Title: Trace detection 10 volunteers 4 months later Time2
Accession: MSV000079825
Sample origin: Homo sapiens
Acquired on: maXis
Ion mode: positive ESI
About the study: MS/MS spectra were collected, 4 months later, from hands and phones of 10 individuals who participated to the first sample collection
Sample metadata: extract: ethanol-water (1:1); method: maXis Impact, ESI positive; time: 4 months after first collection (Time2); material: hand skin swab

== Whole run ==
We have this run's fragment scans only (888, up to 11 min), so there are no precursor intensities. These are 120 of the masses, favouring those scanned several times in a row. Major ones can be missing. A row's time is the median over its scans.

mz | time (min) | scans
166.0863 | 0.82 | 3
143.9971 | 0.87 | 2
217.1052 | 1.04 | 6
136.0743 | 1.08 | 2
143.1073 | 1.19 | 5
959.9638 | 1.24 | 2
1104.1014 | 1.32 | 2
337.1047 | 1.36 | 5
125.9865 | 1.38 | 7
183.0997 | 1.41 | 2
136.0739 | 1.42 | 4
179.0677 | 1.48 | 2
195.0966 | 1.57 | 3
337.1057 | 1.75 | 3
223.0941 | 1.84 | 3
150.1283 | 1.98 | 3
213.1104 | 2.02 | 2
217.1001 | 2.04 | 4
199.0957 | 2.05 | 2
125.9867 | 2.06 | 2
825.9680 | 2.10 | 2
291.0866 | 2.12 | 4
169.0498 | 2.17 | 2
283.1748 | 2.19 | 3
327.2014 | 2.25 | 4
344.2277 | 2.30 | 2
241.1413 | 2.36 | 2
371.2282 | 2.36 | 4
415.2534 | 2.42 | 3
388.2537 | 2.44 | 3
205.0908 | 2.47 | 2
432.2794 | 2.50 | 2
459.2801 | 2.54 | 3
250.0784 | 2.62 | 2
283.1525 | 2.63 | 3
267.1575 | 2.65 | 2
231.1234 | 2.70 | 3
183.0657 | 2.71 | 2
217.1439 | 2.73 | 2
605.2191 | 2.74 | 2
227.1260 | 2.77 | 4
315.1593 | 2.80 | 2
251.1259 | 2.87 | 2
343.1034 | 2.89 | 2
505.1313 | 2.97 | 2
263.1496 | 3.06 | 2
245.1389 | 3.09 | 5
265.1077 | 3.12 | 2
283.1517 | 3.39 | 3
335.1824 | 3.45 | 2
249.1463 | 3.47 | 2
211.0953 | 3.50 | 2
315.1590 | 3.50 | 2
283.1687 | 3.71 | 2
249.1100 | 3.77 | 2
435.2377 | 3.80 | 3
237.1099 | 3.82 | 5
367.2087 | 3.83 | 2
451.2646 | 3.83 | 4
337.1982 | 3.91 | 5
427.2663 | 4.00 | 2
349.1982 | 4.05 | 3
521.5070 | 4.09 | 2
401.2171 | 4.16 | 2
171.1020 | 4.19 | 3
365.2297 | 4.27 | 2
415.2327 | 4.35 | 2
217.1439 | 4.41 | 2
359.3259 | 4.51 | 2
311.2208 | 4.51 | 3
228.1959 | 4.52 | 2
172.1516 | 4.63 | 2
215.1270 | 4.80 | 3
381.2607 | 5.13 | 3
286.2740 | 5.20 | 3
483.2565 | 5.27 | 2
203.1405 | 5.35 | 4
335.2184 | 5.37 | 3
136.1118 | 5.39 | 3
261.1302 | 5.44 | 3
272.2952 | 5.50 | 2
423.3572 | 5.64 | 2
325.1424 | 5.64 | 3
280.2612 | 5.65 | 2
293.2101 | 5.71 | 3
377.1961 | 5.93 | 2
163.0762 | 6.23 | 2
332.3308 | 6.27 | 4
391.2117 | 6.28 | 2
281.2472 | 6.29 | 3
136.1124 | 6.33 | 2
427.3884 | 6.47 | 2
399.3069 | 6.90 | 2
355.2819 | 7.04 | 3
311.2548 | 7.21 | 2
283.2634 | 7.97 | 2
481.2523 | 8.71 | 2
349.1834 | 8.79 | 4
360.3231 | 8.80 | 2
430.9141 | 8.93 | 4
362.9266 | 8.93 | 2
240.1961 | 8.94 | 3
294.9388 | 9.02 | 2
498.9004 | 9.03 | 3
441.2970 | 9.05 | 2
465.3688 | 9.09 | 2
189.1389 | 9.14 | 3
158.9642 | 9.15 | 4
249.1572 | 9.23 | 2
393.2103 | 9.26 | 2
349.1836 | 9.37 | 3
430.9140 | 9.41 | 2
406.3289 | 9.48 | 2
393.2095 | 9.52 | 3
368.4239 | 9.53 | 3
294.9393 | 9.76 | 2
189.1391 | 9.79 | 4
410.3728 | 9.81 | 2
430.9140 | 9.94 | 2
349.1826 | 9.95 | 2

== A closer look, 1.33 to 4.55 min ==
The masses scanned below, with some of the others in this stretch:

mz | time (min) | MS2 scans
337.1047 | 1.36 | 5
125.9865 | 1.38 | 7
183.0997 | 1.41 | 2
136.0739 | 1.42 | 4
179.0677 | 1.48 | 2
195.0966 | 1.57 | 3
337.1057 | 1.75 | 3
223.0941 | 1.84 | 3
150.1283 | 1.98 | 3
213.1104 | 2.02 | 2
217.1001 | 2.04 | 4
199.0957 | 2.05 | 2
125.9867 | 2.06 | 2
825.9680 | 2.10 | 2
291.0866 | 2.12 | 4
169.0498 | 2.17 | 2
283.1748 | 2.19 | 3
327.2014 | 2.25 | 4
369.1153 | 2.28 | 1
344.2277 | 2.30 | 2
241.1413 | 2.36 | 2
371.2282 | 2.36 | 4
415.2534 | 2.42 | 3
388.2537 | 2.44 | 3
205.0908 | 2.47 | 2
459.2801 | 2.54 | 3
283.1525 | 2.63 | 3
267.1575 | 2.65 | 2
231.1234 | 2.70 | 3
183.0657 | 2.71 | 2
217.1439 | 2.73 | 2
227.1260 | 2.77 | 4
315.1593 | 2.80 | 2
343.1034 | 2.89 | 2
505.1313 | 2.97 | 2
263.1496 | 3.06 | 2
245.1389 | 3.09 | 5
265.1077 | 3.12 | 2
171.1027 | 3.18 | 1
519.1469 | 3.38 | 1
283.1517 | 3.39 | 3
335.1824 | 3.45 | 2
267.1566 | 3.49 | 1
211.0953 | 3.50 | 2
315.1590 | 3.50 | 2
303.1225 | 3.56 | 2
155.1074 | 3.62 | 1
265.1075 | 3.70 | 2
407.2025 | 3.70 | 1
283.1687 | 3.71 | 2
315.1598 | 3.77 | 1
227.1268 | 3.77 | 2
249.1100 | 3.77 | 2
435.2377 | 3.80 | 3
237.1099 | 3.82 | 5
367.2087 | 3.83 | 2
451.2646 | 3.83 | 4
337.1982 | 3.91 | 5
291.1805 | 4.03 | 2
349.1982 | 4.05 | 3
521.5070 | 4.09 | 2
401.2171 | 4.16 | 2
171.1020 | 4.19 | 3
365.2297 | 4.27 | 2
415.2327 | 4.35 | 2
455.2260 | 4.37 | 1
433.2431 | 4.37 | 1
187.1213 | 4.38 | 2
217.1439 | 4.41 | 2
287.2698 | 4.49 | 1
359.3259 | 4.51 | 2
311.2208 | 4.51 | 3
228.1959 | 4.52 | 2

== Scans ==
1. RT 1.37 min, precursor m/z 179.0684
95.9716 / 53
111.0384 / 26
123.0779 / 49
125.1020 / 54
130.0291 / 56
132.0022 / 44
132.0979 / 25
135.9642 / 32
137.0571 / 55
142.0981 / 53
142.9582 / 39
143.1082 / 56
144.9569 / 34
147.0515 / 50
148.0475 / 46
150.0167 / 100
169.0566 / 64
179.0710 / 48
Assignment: Best ion formula, uncertain: C8H12NaO3+. This ion alone may not settle the call. Some main peaks are unassigned, so the spectrum may be mixed.

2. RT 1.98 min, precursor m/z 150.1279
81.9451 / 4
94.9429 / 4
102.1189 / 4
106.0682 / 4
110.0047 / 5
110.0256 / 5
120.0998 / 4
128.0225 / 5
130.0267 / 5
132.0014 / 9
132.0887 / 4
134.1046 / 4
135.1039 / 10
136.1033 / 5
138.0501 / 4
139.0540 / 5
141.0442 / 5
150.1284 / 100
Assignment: Best ion formula, uncertain: C10H16N+.

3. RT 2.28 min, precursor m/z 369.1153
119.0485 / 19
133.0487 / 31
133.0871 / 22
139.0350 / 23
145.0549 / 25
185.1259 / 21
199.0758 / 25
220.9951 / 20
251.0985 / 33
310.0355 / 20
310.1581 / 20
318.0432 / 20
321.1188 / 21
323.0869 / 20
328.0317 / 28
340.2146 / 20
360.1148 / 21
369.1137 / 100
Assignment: Best ion formula, uncertain: C15H22NaO9+. This ion alone may not settle the call. Some main peaks are unassigned, so the spectrum may be mixed.

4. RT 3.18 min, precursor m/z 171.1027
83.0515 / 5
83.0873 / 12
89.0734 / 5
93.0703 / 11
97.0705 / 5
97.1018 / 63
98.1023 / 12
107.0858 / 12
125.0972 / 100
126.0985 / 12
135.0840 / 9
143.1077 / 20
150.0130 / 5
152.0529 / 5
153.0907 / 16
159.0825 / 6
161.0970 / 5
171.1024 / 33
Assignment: Composition C9H15O3+; not identified further.
Structure candidates for C9H14O3 [M+H]+, most likely first:
  3-butyl-3-methyloxolane-2,5-dione, CCCCC1(C)CC(=O)OC1=O: 0.05
  3,3,4,4-tetramethyloxane-2,6-dione, CC1(C)CC(=O)OC(=O)C1(C)C: 0.05
  3-methyl-3-propyloxane-2,6-dione, CCCC1(C)CCC(=O)OC1=O: 0.03
  other: 0.87
Peak assignments:
  93.0703 C7H9+ (C2H6O3 lost)
  97.1018 C7H13+ (C2H2O3 lost)
  107.0858 C8H11+ (CH2O2 + H2O lost)
  125.0972 C8H13O+ (CH2O2 lost)
  143.1077 C8H15O2+ (CO lost)
  153.0907 C9H13O2+ (H2O lost)
  171.1024 precursor

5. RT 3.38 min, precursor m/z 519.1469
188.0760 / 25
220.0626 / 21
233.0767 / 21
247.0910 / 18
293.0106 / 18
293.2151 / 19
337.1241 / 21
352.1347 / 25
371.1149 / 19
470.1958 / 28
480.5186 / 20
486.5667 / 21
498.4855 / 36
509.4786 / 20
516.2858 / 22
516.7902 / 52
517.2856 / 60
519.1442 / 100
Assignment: Composition C23H28NaO12+; not identified further. This ion alone may not settle the call. Some main peaks are unassigned, so the spectrum may be mixed.

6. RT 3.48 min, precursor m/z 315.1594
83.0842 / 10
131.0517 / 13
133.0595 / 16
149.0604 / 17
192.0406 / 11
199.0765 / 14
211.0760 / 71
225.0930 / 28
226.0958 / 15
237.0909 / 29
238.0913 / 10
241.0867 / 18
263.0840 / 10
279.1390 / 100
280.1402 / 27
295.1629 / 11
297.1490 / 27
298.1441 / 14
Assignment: Ion C19H23O4+, likely [M+H]+ of C19H22O4; structure open.
Structure candidates for C19H22O4 [M+H]+, most likely first:
  Oc1ccc2cc1Oc1ccc(cc1)CCC(O)CC(O)CC2: 0.19
  Oc1ccc2cc1Oc1ccc(cc1)CCCCC(O)C(O)C2 (in silico): 0.04
  Oc1ccc2cc1Oc1ccc(cc1)C(O)CCCC(O)CC2: 0.04
  Oc1ccc2cc1Oc1ccc(cc1)C(O)CC(O)CCCC2: 0.03
  other: 0.70
Peak assignments:
  83.0842 C6H11+
  149.0604 C9H9O2+
  199.0765 C13H11O2+
  211.0760 C14H11O2+
  225.0930 C15H13O2+ (C4H10O2 lost)
  237.0909 C16H13O2+
  241.0867 C15H13O3+ (C4H10O lost)
  279.1390 C19H19O2+ (2 H2O lost)
  297.1490 C19H21O3+ (H2O lost)

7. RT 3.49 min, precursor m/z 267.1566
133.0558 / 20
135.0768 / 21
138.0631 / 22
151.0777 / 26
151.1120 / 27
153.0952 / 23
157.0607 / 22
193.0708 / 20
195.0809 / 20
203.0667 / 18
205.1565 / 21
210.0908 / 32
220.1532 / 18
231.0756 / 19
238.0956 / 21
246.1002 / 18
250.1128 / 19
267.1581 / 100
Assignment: Best ion formula, uncertain: C15H23O4+. This scan alone may not settle the call. Some main peaks are unassigned, so the spectrum may be mixed.

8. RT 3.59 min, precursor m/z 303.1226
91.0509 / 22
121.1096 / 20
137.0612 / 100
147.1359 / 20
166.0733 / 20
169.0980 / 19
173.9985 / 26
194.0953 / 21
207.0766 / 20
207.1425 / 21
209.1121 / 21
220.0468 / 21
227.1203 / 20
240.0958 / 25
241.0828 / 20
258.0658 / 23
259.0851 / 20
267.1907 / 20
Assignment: Best ion formula, uncertain: C17H19O5+. This scan alone may not settle the call. Some main peaks are unassigned, so the spectrum may be mixed.

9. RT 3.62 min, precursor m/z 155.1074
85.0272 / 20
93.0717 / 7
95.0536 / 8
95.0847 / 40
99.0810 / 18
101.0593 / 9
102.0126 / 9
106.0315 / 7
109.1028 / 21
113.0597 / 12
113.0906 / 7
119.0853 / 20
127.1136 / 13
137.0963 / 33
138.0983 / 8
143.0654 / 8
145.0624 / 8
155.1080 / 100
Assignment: Ion C9H15O2+, likely [M+H]+ of C9H14O2; structure open. Likely class: Lactones.
Structure candidates for C9H14O2 [M+H]+, most likely first:
  Octahydrocoumarin, trans-(-)-, O=C1CCC2CCCCC2O1: 0.33
  5-pent-1-enyloxolan-2-one, CCCC=CC1CCC(=O)O1: 0.18
  5-(3-methylbut-1-enyl)oxolan-2-one, CC(C)C=CC1CCC(=O)O1: 0.05
  5-(2,2-dimethylcyclopropyl)oxolan-2-one, CC1(C)CC1C1CCC(=O)O1: 0.03
  other: 0.41
Peak assignments:
  85.0272 C4H5O2+ (C5H10 lost)
  95.0847 C7H11+ (C2H4O2 lost)
  99.0810 C6H11O+ (C3H4O lost)
  101.0593 C5H9O2+ (C4H6 lost)
  109.1028 C8H13+ (CH2O2 lost)
  113.0597 C6H9O2+ (C3H6 lost)
  119.0853 C9H11+ (2 H2O lost)
  137.0963 C9H13O+ (H2O lost)
  155.1080 precursor

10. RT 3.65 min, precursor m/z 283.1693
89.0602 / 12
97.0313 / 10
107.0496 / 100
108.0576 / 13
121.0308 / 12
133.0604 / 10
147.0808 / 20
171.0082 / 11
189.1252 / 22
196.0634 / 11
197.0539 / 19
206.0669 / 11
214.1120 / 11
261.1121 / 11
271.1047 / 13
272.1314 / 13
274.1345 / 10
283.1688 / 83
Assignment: Best ion formula, uncertain: C19H23O2+.
Peak assignments:
  107.0496 C7H7O+
  147.0808 C10H11O+
  189.1252 C13H17O+ (C6H6O lost)
  283.1688 precursor

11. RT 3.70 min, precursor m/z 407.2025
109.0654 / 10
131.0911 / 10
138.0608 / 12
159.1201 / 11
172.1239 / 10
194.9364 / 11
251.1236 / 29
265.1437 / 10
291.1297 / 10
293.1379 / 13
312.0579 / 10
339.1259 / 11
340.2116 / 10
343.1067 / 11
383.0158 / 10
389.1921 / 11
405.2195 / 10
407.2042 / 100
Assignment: Best ion formula, uncertain: C20H32NaO7+. The call may need more than this one scan.

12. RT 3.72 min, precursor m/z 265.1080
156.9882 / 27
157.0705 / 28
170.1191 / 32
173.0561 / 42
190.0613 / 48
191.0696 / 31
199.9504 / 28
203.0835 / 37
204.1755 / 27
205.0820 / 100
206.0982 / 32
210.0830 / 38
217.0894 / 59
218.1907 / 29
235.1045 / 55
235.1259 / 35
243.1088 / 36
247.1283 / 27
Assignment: Best ion formula, uncertain: C14H17O5+. This scan alone may not settle the call. Some main peaks are unassigned, so the spectrum may be mixed.

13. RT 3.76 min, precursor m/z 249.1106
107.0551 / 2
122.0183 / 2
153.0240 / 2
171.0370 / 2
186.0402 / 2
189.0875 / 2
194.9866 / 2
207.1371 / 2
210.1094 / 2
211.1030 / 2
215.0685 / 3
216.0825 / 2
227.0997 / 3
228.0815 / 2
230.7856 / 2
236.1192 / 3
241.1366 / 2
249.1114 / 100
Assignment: Best ion formula, uncertain: C12H18NaO4+. This ion alone may not settle the call.

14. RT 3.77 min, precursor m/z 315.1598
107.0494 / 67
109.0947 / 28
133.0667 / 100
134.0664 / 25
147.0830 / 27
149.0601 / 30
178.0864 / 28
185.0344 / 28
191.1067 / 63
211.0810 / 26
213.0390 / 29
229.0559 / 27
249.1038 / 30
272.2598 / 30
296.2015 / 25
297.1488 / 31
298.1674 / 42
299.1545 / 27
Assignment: Best ion formula, uncertain: C19H23O4+. Some main peaks are unassigned, so the spectrum may be mixed.

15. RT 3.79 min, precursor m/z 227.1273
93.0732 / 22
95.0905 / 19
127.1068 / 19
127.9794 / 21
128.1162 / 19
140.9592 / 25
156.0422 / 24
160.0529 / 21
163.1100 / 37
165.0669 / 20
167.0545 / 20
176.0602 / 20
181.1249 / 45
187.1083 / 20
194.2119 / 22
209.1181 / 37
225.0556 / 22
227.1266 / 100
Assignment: Best ion formula, uncertain: C12H19O4+. Some main peaks are unassigned, so the spectrum may be mixed.

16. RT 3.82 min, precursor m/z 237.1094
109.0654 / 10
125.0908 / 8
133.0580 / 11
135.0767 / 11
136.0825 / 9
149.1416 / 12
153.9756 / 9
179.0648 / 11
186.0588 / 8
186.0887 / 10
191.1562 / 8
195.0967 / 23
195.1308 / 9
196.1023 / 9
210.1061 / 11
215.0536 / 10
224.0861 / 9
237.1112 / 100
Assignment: Best ion formula, uncertain: C11H18NaO4+. This ion alone may not settle the call.

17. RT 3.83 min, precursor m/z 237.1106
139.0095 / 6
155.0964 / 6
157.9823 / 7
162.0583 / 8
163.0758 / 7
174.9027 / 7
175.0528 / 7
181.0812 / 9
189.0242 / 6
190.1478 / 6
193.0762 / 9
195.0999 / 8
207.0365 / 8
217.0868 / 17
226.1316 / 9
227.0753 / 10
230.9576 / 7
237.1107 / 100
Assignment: Best ion formula, uncertain: C11H18NaO4+. This ion alone may not settle the call.

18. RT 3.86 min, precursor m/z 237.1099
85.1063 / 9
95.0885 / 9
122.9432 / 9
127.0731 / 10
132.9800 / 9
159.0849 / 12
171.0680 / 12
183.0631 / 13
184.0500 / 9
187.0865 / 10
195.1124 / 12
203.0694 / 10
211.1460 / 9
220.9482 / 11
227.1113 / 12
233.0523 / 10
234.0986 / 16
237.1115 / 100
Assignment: Best ion formula, uncertain: C11H18NaO4+. This ion alone may not settle the call.

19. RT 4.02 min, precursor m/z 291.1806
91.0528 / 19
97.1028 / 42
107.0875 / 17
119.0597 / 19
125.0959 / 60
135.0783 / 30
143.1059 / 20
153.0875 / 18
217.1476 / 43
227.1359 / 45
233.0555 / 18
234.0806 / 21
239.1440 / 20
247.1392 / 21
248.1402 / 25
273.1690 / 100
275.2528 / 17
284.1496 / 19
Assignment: Best ion formula, uncertain: C14H27O6+. This scan alone may not settle the call. Some main peaks are unassigned, so the spectrum may be mixed.

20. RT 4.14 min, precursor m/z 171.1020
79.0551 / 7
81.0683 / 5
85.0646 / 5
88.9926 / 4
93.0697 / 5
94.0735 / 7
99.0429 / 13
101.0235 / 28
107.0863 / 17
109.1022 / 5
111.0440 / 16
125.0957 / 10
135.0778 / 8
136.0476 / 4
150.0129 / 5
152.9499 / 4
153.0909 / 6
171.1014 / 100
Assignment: Ion C9H15O3+, likely [M+H]+ of C9H14O3; structure open.
Peak assignments:
  79.0551 C6H7+ (C3H8O3 lost)
  81.0683 C6H9+ (C3H6O3 lost)
  85.0646 C5H9O+ (C4H6O2 lost)
  93.0697 C7H9+ (C2H6O3 lost)
  99.0429 C5H7O2+ (C4H8O lost)
  101.0235 C4H5O3+ (C5H10 lost)
  107.0863 C8H11+ (CH2O2 + H2O lost)
  109.1022 C8H13+ (CH2O3 lost)
  111.0440 C6H7O2+ (C3H8O lost)
  125.0957 C8H13O+ (CH2O2 lost)
  153.0909 C9H13O2+ (H2O lost)
  171.1014 precursor

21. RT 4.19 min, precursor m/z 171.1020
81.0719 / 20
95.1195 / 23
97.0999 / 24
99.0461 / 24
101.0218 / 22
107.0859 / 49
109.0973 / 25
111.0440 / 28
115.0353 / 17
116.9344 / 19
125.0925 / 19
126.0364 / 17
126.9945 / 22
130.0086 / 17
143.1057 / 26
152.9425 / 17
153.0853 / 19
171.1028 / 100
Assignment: Ion C9H15O3+, likely [M+H]+ of C9H14O3; structure open.

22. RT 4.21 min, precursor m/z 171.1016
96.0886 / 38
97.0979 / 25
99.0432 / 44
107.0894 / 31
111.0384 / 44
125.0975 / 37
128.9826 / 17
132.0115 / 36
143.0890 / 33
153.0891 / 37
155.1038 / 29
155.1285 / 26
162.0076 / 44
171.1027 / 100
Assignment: Best ion formula, uncertain: C9H15O3+. Some main peaks are unassigned, so the spectrum may be mixed.

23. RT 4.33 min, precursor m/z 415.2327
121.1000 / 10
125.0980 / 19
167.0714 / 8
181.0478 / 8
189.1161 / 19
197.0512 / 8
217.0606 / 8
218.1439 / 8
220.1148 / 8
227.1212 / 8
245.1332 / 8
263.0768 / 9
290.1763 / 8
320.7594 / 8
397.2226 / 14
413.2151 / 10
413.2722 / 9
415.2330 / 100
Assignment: Best ion formula, uncertain: C21H35O8+. This ion alone may not settle the call.

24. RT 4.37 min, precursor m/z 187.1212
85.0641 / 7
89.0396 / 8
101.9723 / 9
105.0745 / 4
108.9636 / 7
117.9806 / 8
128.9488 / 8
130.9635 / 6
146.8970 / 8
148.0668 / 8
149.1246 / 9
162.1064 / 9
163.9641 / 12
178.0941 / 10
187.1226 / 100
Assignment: Best ion formula, uncertain: C10H16N2Na+. This ion alone may not settle the call.

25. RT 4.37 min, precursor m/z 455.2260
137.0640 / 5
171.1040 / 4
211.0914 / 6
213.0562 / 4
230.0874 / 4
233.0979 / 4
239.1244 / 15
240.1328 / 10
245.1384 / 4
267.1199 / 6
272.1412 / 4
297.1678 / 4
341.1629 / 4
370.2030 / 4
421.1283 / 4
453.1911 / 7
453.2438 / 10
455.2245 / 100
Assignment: Best ion formula, uncertain: C21H36NaO9+.
Peak assignments:
  211.0914 C9H16NaO4+
  213.0562 C13H9O3+
  239.1244 C11H20NaO4+
  341.1629 C17H25O7+
  455.2245 precursor

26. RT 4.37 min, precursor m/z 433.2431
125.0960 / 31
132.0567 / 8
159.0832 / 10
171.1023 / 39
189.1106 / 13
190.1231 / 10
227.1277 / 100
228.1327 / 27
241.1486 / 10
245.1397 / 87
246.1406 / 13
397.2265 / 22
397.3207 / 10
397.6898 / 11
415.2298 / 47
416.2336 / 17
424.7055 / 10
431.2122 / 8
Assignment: Best ion formula, uncertain: C21H37O9+.
Peak assignments:
  125.0960 C8H13O+
  171.1023 C9H15O3+
  189.1106 C9H17O4+
  227.1277 C12H19O4+
  245.1397 C12H21O5+
  415.2298 C21H35O8+ (H2O lost)

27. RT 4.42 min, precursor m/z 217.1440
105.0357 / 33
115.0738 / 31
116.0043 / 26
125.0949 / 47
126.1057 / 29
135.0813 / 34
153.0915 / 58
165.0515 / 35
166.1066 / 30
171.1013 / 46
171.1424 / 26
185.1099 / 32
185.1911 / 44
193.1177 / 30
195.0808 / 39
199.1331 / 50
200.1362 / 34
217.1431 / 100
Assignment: Best ion formula, uncertain: C11H21O4+.

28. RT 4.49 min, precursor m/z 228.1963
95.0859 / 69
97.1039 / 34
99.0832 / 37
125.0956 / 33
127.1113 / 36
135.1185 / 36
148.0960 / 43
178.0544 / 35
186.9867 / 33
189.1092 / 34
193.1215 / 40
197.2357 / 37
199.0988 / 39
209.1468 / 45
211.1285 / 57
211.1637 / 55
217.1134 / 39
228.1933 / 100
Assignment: Best ion formula, uncertain: C13H26NO2+. Some main peaks are unassigned, so the spectrum may be mixed.

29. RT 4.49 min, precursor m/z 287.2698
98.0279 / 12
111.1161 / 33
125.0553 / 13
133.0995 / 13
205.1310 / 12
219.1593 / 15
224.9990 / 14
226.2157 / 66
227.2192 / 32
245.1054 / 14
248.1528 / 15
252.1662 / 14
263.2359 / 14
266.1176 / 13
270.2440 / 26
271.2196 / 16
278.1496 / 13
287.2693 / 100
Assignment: Best ion formula, uncertain: C16H35N2O2+. Some main peaks are unassigned, so the spectrum may be mixed.

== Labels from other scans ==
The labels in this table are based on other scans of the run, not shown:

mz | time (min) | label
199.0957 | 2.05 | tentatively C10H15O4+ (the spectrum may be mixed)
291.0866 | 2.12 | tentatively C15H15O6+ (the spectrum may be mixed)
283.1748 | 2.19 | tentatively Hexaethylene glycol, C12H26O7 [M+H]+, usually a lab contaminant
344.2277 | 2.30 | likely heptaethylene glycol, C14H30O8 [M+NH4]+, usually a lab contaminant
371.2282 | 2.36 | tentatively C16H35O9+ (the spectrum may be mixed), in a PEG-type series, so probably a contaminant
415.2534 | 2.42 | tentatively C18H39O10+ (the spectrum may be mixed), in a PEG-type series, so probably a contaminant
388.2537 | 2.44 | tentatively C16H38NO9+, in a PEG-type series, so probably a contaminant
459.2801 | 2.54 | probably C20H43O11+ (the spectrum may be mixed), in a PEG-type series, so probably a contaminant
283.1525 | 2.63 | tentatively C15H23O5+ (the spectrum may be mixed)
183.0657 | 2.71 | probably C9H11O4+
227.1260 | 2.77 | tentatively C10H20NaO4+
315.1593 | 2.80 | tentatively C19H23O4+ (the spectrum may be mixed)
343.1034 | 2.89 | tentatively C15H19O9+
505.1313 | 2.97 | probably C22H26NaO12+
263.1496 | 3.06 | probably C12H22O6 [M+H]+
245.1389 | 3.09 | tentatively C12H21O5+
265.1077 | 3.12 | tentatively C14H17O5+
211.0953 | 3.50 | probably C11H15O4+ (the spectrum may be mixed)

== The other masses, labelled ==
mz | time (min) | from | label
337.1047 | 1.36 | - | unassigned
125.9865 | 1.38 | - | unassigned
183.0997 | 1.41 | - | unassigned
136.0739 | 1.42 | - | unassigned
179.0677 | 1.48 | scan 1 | tentatively C8H12NaO3+ (the spectrum may be mixed)
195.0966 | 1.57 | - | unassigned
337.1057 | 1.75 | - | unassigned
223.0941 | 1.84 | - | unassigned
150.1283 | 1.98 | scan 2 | tentatively C10H16N+
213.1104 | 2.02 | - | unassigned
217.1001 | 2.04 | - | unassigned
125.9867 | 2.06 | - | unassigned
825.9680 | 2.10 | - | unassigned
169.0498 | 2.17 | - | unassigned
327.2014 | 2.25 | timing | probably [M+H]+ of the molecule that gives 344.2277 (likely heptaethylene glycol), usually a lab contaminant
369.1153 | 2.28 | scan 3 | tentatively C15H22NaO9+ (the spectrum may be mixed)
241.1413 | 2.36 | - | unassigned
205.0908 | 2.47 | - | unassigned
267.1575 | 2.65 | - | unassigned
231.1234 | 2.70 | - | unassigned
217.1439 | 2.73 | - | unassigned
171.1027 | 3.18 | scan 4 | C9H15O3+
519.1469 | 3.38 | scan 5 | probably C23H28NaO12+ (the spectrum may be mixed)
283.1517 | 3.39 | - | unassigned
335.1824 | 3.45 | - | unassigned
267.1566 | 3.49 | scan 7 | tentatively C15H23O4+ (the spectrum may be mixed)
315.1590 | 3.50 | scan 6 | probably C19H22O4 [M+H]+
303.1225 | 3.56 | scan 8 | tentatively C17H19O5+ (the spectrum may be mixed)
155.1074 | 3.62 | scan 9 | probably C9H14O2 [M+H]+
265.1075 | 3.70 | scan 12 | tentatively C14H17O5+ (the spectrum may be mixed)
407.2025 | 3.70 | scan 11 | tentatively C20H32NaO7+
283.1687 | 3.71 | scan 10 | tentatively C19H23O2+
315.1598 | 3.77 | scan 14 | tentatively C19H23O4+ (the spectrum may be mixed)
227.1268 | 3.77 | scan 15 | tentatively C12H19O4+ (the spectrum may be mixed)
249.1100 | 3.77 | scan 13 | tentatively C12H18NaO4+
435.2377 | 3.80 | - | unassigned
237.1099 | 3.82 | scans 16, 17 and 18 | tentatively C11H18NaO4+
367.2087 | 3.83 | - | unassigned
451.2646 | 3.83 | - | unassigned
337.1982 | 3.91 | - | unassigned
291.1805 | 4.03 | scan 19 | tentatively C14H27O6+ (the spectrum may be mixed)
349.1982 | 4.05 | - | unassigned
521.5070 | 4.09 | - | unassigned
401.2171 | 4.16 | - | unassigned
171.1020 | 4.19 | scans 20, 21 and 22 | probably C9H14O3 [M+H]+
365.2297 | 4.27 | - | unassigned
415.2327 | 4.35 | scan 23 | tentatively C21H35O8+
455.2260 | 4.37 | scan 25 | tentatively C21H36NaO9+
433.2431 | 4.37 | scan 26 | tentatively C21H37O9+
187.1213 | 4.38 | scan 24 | tentatively C10H16N2Na+
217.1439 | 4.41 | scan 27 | tentatively C11H21O4+
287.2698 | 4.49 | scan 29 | tentatively C16H35N2O2+ (the spectrum may be mixed)
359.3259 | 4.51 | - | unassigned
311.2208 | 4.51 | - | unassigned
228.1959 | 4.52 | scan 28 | tentatively C13H26NO2+ (the spectrum may be mixed)

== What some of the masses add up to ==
- At 2.30 min, 2 masses probably come from one molecule, likely heptaethylene glycol (C14H30O8), usually a lab contaminant: 344.2277 [M+NH4]+ and 327.2014 [M+H]+.